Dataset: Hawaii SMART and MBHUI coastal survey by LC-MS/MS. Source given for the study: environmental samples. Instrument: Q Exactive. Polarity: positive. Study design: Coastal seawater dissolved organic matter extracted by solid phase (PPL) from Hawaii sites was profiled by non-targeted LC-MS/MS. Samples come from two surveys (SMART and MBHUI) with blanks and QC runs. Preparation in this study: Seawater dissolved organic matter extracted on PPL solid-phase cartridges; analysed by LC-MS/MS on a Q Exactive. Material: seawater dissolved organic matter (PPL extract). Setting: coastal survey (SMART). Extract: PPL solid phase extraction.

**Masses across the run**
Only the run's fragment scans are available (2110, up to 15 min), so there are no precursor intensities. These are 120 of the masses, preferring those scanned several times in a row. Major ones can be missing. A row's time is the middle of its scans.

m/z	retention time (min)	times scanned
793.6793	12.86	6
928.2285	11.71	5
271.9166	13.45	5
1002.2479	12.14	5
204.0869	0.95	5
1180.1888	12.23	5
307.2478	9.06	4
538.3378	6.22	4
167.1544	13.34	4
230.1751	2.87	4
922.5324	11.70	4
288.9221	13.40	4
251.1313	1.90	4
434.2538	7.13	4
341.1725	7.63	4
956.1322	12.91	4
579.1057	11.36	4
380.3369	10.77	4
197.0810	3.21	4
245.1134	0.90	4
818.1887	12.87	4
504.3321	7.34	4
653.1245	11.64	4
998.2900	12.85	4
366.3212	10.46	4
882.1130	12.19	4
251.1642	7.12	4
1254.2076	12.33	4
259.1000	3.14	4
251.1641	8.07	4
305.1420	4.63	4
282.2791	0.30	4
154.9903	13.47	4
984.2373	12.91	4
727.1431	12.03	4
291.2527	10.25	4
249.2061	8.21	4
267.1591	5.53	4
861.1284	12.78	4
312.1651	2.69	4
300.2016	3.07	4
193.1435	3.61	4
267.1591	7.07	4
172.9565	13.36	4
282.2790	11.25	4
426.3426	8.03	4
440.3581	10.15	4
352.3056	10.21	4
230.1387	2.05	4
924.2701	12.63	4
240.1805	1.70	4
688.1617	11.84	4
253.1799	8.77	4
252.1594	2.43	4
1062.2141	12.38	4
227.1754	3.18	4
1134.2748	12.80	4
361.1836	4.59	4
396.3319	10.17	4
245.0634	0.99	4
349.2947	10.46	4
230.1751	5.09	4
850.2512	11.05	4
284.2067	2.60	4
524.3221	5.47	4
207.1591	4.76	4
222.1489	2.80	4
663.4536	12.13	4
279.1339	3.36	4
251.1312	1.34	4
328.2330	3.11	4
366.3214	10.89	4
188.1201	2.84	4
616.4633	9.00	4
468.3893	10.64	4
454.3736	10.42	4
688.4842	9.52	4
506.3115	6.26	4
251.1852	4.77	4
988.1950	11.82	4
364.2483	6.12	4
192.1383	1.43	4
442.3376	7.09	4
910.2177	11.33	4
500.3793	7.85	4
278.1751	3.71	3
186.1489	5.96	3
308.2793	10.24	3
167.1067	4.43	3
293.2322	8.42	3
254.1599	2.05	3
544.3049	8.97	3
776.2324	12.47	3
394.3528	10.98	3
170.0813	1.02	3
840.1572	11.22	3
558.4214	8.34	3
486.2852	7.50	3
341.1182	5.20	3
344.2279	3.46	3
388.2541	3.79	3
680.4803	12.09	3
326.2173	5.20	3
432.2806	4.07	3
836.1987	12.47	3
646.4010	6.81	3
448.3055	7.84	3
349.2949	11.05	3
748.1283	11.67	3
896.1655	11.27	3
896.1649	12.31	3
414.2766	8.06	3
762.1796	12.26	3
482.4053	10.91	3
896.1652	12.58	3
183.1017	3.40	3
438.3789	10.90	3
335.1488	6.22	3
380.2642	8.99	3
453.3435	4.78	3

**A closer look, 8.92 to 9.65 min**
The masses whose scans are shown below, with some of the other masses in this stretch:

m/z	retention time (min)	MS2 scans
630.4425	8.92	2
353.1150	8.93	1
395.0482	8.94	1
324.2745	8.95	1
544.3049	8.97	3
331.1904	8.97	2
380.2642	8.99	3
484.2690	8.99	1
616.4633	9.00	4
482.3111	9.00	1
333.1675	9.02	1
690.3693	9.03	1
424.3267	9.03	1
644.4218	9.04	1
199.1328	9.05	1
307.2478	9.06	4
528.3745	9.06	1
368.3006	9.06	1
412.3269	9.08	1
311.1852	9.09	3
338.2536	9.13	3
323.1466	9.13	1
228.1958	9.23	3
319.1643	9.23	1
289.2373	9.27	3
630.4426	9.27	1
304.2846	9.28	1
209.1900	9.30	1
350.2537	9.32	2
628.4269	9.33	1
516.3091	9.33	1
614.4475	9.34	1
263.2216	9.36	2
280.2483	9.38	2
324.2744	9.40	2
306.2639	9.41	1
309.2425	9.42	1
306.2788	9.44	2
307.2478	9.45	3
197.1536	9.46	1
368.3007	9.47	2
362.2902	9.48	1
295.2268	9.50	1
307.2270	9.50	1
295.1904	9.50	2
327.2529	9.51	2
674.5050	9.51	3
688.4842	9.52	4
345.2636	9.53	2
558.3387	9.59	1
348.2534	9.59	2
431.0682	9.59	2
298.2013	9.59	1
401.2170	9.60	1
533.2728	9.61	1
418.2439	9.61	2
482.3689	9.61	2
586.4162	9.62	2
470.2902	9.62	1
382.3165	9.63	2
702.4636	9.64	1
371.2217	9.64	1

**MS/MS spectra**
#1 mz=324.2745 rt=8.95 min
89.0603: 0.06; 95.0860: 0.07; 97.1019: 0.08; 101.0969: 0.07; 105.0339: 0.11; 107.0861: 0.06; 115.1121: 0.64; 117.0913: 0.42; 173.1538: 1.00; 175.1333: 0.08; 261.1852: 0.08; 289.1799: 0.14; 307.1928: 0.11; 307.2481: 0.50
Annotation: Likely formula C16H34O5 ([M+NH4]+, ion C16H38NO5+). Class: Organooxygen compounds.
Ranked candidates for C16H34O5 [M+NH4]+: CCCCOCC(C)OCC(C)OCC(C)OCC(C)O (0.45); 3-[3-[3-(3-butoxypropoxy)propoxy]propoxy]propan-1-ol, CCCCOCCCOCCCOCCCOCCCO (0.16); 2-[2-[2-(2-butoxypropoxy)propoxy]propoxy]propan-1-ol, CCCCOC(C)COC(C)COC(C)COC(C)CO (0.04); something else (0.35)

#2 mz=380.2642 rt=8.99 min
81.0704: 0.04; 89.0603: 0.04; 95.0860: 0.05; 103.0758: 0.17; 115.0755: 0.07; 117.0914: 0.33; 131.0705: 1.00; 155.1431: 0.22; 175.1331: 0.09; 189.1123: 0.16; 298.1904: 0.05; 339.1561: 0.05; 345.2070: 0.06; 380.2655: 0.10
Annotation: Likely formula C18H34O7 ([M+NH4]+, ion C18H38NO7+).

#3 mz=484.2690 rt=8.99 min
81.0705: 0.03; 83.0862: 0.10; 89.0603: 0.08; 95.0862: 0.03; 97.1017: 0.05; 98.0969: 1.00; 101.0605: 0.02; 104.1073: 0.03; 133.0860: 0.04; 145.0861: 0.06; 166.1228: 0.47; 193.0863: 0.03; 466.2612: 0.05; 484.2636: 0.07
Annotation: Level 4: C28H38NO6+.

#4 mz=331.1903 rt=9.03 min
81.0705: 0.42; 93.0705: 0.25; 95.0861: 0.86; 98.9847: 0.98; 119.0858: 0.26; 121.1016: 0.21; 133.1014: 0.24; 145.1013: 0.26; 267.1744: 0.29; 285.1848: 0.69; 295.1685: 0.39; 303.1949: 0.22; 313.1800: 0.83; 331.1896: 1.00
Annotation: Composition C20H27O4+; not identified further.

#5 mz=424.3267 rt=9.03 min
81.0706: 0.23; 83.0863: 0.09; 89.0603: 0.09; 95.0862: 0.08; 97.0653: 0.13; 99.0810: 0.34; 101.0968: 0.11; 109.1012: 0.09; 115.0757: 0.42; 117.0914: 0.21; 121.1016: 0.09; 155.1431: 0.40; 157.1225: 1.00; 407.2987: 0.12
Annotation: Likely formula C21H42O7 ([M+NH4]+, ion C21H46NO7+). Class: Organooxygen compounds.
Ranked candidates for C21H42O7 [M+NH4]+: C=CCOCC(C)OCC(C)OCC(C)OCC(C)OCC(C)OCC(C)O (0.41); something else (0.59)

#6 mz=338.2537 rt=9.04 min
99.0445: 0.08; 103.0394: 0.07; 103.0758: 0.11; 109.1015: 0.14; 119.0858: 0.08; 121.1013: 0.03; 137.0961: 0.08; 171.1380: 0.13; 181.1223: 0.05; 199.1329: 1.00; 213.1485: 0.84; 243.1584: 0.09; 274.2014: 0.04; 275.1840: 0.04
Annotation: Likely formula C16H32O6 ([M+NH4]+, ion C16H36NO6+). Some main peaks are unassigned, so the spectrum may be mixed.

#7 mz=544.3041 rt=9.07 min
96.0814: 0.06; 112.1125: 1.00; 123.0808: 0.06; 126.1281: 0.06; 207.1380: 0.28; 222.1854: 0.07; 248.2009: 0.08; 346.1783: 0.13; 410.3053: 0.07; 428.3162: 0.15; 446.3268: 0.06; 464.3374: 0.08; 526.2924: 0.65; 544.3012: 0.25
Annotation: Candidate ion formulas, none certain: C27H47NO8P+ 0.68. Top candidate: [M+H]+ of C27H46NO8P. Fragments with one fitting formula: 126.1281 C8H16N+, 123.0808 C8H11O+, 112.1125 C7H14N+, 96.0814 C6H10N+.

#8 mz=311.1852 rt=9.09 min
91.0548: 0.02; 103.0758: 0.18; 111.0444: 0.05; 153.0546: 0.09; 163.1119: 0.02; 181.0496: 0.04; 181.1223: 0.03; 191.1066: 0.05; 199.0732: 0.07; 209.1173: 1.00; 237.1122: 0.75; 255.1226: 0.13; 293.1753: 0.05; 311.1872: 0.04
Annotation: Likely formula C17H26O5 ([M+H]+, ion C17H27O5+).

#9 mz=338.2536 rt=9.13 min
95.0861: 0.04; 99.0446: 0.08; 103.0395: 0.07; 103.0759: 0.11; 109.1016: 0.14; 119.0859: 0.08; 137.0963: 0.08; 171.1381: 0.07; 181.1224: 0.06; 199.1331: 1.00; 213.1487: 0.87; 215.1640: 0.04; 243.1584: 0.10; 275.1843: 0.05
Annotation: Likely formula C16H32O6 ([M+NH4]+, ion C16H36NO6+). Some main peaks are unassigned, so the spectrum may be mixed.

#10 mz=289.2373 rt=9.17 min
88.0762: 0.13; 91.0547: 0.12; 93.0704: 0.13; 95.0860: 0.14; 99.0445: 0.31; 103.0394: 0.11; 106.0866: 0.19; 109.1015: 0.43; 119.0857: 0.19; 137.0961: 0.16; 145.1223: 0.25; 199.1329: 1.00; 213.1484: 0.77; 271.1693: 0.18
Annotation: Best ion formula, uncertain: C16H33O4+.

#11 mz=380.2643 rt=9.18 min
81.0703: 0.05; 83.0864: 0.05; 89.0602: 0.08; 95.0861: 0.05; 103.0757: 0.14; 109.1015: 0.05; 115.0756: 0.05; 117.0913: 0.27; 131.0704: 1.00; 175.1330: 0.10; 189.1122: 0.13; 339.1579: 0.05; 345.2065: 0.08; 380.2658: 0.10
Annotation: Likely formula C18H34O7 ([M+NH4]+, ion C18H38NO7+).

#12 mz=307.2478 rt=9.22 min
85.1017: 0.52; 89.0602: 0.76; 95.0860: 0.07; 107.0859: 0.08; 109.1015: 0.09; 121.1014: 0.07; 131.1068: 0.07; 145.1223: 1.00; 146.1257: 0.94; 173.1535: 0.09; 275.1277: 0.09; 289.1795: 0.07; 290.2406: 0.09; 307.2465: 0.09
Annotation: Likely formula C16H34O5 ([M+H]+, ion C16H35O5+). This scan alone may not settle the call.
Ranked candidates for C16H34O5 [M+H]+: CCCCCCCCOCCOCCOCCOCCO (0.34); something else (0.66)

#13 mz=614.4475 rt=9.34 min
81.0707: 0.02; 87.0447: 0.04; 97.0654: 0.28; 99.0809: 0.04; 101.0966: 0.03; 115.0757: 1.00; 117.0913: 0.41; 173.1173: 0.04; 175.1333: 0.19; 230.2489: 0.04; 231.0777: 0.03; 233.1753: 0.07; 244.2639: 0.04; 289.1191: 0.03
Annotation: Likely formula C30H60O11 ([M+NH4]+, ion C30H64NO11+). Class: Organooxygen compounds.
Ranked candidates for C30H60O11 [M+NH4]+: CC(O)COC(C)COC(C)COC(C)COC(C)COC(C)COC(C)COC(C)COC(C)COCC1CO1 (in silico) (0.14); CC(CO)OCC(C)OCC(C)OCC(C)OCC(C)OCC(C)OCC(C)OCC(C)OCC(C)OCC1CO1 (in silico) (0.03); something else (0.83)

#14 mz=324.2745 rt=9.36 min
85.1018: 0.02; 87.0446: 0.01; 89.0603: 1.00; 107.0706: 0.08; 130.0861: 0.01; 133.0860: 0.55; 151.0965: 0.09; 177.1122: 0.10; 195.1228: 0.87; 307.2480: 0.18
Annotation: Likely CCCCCCCCOCCOCCOCCOCCO (C16H34O5, [M+NH4]+). Class: Organooxygen compounds.
Ranked candidates for C16H34O5 [M+NH4]+: CCCCCCCCOCCOCCOCCOCCO (0.72); something else (0.28)

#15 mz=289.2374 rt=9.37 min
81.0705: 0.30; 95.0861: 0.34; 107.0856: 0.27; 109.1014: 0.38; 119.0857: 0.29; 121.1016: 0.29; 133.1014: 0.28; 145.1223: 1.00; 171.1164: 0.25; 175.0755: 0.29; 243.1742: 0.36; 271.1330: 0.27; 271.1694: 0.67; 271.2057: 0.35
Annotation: Best ion formula, uncertain: C16H33O4+.

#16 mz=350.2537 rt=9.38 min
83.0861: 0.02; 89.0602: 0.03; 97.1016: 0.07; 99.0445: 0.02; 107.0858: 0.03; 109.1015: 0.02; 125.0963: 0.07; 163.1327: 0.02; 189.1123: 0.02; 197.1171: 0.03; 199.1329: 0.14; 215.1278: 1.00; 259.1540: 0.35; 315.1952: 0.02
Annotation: Composition C17H36NO6+; not identified further. Some main peaks are unassigned, so the spectrum may be mixed.

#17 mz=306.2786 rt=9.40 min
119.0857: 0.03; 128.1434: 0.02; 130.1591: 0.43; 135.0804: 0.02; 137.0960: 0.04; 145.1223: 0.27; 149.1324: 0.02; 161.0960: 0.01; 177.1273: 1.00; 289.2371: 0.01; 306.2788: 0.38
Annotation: Likely formula C20H35NO ([M+H]+, ion C20H36NO+). Class: Benzene and substituted derivatives.
Ranked candidates for C20H35NO [M+H]+: 2-tert-butyl-6-[(dibutylamino)methyl]-4-methylphenol, CCCCN(CCCC)Cc1cc(C)cc(C(C)(C)C)c1O (0.34); 2-tert-butyl-4-[(dibutylamino)methyl]-6-methylphenol, CCCCN(CCCC)Cc1cc(C)c(O)c(C(C)(C)C)c1 (0.04); something else (0.62)

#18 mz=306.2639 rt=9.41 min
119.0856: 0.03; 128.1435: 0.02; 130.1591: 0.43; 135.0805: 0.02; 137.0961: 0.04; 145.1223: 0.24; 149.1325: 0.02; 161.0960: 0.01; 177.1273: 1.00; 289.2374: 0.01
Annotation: Best ion formula, uncertain: C16H36NO4+. Another ion of the same compound would help confirm this.

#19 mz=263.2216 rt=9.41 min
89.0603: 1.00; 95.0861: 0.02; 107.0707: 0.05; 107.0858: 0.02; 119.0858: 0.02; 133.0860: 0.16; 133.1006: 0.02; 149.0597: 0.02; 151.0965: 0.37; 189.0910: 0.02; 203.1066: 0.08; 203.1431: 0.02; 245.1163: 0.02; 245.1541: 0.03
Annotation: Tentatively 2-[2-(2-octoxyethoxy)ethoxy]ethanol, CCCCCCCCOCCOCCOCCO or a related isomer (C14H30O4, [M+H]+). Class: Organooxygen compounds.
Ranked candidates for C14H30O4 [M+H]+: 2-[2-(2-octoxyethoxy)ethoxy]ethanol, CCCCCCCCOCCOCCOCCO (0.20); something else (0.80)

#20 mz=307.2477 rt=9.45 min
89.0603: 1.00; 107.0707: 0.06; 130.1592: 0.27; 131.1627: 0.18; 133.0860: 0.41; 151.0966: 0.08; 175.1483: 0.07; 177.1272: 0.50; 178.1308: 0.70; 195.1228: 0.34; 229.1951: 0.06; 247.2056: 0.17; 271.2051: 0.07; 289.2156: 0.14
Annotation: Comes out with scan 14, and together they fit one molecule, C16H34O5, as [M+NH4]+ there and [M+H]+ here. The ion is then C16H35O5+.

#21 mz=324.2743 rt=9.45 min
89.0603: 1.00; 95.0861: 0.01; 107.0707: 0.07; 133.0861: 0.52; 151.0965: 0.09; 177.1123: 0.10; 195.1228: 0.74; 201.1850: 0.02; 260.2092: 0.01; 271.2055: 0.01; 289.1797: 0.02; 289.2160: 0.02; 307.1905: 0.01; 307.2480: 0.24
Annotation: Likely CCCCCCCCOCCOCCOCCOCCO (C16H34O5, [M+NH4]+). Class: Organooxygen compounds.
Ranked candidates for C16H34O5 [M+NH4]+: CCCCCCCCOCCOCCOCCOCCO (0.72); something else (0.28)

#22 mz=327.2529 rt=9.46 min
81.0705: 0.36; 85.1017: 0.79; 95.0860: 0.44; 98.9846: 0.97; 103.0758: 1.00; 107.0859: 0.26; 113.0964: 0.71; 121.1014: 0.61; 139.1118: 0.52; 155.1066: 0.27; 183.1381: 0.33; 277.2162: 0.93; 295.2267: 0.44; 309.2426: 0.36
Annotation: Likely formula C19H34O4 ([M+H]+, ion C19H35O4+).

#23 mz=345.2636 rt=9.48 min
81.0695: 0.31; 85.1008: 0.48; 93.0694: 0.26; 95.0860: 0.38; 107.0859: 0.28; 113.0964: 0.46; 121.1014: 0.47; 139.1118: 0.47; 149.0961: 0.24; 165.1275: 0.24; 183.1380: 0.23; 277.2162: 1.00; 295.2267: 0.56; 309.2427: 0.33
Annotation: A weak lead: FA 18:1;O3 methyl ester, C19H36O5, [M+H]+.

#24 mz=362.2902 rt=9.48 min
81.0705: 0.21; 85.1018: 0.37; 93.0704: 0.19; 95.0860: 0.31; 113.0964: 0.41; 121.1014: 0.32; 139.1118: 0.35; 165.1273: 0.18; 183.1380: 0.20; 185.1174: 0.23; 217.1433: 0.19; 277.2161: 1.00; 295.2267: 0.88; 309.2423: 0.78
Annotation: Appears at about the same time as scan 23, and the two masses fit one molecule, C19H36O5, as [M+H]+ there and [M+NH4]+ here. A weak lead: FA 18:1;O3 methyl ester, C19H36O5, [M+NH4]+.

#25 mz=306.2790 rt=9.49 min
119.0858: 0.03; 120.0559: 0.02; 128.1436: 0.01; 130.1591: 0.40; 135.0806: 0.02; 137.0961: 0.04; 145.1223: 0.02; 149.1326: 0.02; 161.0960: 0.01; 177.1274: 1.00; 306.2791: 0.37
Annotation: Likely formula C20H35NO ([M+H]+, ion C20H36NO+). Class: Benzene and substituted derivatives.
Ranked candidates for C20H35NO [M+H]+: 2-tert-butyl-6-[(dibutylamino)methyl]-4-methylphenol, CCCCN(CCCC)Cc1cc(C)cc(C(C)(C)C)c1O (0.34); 2-tert-butyl-4-[(dibutylamino)methyl]-6-methylphenol, CCCCN(CCCC)Cc1cc(C)c(O)c(C(C)(C)C)c1 (0.04); something else (0.62)

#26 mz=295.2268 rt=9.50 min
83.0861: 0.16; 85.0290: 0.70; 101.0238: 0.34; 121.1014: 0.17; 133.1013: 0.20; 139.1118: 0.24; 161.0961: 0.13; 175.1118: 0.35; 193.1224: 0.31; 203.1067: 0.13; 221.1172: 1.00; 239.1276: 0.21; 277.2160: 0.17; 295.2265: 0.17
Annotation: Composition C18H31O3+; not identified further. This scan alone may not settle the call.

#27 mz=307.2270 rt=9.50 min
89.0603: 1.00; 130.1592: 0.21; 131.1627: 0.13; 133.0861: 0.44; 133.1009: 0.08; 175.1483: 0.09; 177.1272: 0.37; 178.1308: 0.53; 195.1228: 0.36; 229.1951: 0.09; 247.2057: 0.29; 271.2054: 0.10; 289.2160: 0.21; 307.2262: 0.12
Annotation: Likely formula C19H30O3 ([M+H]+, ion C19H31O3+).

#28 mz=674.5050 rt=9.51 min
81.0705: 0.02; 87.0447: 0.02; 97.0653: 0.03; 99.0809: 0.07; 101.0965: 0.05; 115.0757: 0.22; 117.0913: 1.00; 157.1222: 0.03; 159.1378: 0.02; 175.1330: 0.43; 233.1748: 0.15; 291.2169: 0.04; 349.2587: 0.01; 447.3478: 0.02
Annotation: Likely PPG (11), CC(O)COC(C)COC(C)COC(C)COC(C)COC(C)COC(C)COC(C)COC(C)COC(C)COC(C)CO (C33H68O12, [M+NH4]+). Class: Organooxygen compounds.
Ranked candidates for C33H68O12 [M+NH4]+: PPG (11), CC(O)COC(C)COC(C)COC(C)COC(C)COC(C)COC(C)COC(C)COC(C)COC(C)COC(C)CO (0.71); something else (0.29)

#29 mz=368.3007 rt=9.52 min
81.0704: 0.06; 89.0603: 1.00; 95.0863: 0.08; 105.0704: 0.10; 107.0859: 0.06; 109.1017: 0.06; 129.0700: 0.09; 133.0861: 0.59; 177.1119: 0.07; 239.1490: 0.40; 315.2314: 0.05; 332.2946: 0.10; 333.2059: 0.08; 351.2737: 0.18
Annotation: Tentatively 3,6,9,12,15-Pentaoxatricosan-1-ol, CCCCCCCCOCCOCCOCCOCCOCCO or a related isomer (C18H38O6, [M+NH4]+). Class: Organooxygen compounds.
Ranked candidates for C18H38O6 [M+NH4]+: 3,6,9,12,15-Pentaoxatricosan-1-ol, CCCCCCCCOCCOCCOCCOCCOCCO (0.37); CCC(C)CCCCOCCOCCOCCOCCOCCO (0.03); something else (0.60)

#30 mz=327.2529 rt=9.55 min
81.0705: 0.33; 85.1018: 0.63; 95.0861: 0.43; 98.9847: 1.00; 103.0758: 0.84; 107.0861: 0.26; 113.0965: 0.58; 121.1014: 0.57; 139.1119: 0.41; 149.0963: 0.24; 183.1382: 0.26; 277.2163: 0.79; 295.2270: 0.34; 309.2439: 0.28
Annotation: Comes out with scan 23, and together they fit one molecule, C19H36O5, as [M+H]+ there and [M+H-H2O]+ here. So this ion is probably C19H35O4+.

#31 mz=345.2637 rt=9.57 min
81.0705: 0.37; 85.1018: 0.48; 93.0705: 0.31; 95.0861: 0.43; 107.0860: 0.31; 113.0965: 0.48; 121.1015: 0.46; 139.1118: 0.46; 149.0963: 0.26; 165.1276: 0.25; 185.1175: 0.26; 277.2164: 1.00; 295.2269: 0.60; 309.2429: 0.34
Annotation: A weak lead: FA 18:1;O3 methyl ester, C19H36O5, [M+H]+.

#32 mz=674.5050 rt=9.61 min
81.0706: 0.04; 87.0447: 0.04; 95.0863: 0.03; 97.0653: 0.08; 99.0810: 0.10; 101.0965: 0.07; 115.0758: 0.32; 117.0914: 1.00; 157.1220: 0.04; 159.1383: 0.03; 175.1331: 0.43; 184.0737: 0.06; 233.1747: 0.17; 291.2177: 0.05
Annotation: Likely PPG (11), CC(O)COC(C)COC(C)COC(C)COC(C)COC(C)COC(C)COC(C)COC(C)COC(C)COC(C)CO (C33H68O12, [M+NH4]+). Class: Organooxygen compounds.
Ranked candidates for C33H68O12 [M+NH4]+: PPG (11), CC(O)COC(C)COC(C)COC(C)COC(C)COC(C)COC(C)COC(C)COC(C)COC(C)COC(C)CO (0.70); something else (0.30)

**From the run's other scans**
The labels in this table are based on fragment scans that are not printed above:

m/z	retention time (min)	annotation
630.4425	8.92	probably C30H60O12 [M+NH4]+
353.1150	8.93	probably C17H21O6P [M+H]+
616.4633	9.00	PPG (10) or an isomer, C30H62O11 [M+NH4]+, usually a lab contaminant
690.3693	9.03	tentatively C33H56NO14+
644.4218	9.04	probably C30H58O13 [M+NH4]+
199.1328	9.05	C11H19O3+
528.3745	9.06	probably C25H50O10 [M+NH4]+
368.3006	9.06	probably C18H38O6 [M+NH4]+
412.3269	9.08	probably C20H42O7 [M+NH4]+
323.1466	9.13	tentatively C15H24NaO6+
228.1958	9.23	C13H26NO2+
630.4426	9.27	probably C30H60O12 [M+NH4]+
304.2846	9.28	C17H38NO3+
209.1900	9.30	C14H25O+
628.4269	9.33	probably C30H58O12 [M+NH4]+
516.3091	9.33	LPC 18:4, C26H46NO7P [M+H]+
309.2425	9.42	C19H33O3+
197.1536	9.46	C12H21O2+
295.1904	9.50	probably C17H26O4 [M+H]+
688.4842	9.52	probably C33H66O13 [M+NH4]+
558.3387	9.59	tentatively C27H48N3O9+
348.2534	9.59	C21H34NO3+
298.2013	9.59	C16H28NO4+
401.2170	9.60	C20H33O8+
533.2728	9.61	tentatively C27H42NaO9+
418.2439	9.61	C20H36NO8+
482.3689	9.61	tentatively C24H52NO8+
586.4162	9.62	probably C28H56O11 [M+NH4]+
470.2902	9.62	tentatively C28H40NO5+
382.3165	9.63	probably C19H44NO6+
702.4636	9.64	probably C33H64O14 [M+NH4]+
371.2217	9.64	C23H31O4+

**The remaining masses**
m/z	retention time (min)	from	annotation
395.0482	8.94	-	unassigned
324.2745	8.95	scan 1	probably C16H34O5 [M+NH4]+
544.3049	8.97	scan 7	unassigned
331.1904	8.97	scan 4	C20H27O4+
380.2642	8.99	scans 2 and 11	probably C18H34O7 [M+NH4]+
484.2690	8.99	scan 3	C28H38NO6+
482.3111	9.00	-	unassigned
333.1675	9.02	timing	probably [M+Na]+ of the molecule that gives 311.1852 (C17H26O5)
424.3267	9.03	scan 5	probably C21H42O7 [M+NH4]+
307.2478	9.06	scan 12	probably C16H34O5 [M+H]+
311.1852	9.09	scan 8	probably C17H26O5 [M+H]+
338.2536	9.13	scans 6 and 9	probably C16H32O6 [M+NH4]+ (the spectrum may be mixed)
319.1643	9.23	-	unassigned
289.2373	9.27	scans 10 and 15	tentatively C16H33O4+
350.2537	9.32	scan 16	probably C17H36NO6+ (the spectrum may be mixed)
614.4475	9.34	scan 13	probably C30H60O11 [M+NH4]+
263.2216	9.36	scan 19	tentatively 2-[2-(2-octoxyethoxy)ethoxy]ethanol or an isomer, C14H30O4 [M+H]+, usually a lab contaminant
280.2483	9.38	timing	probably [M+NH4]+ of the molecule that gives 263.2216 (tentatively 2-[2-(2-octoxyethoxy)ethoxy]ethanol or an isomer), usually a lab contaminant
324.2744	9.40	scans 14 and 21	likely CCCCCCCCOCCOCCOCCOCCO, C16H34O5 [M+NH4]+, usually a lab contaminant
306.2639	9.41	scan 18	tentatively C16H36NO4+
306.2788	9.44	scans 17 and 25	probably C20H35NO [M+H]+
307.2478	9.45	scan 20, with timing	probably [M+H]+ of the molecule that gives 324.2744 (likely CCCCCCCCOCCOCCOCCOCCO), usually a lab contaminant
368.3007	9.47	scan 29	tentatively 3,6,9,12,15-Pentaoxatricosan-1-ol or an isomer, C18H38O6 [M+NH4]+, usually a lab contaminant
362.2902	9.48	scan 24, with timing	probably [M+NH4]+ of the molecule that gives 345.2636 (tentatively FA 18:1;O3 methyl ester)
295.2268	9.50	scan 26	probably C18H31O3+
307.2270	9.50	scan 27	probably C19H30O3 [M+H]+
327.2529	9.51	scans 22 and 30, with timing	probably [M+H-H2O]+ of the molecule that gives 345.2636 (tentatively FA 18:1;O3 methyl ester)
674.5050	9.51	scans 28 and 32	likely PPG (11), C33H68O12 [M+NH4]+, usually a lab contaminant
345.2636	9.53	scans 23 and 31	tentatively FA 18:1;O3 methyl ester, C19H36O5 [M+H]+
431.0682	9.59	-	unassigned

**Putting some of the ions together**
- At 9.09 min, 2 masses probably come from one molecule, C17H26O5: 311.1852 [M+H]+ and 333.1675 [M+Na]+.
- At 9.36 min, 2 masses probably come from one molecule, tentatively 2-[2-(2-octoxyethoxy)ethoxy]ethanol or an isomer (C14H30O4), usually a lab contaminant: 263.2216 [M+H]+ and 280.2483 [M+NH4]+.
- At 9.40 min, 2 masses probably come from one molecule, likely CCCCCCCCOCCOCCOCCOCCO (C16H34O5), usually a lab contaminant: 324.2744 [M+NH4]+ and 307.2478 [M+H]+.
- At 9.53 min, 3 masses probably come from one molecule, tentatively FA 18:1;O3 methyl ester (C19H36O5): 345.2636 [M+H]+, 362.2902 [M+NH4]+ and 327.2529 [M+H-H2O]+.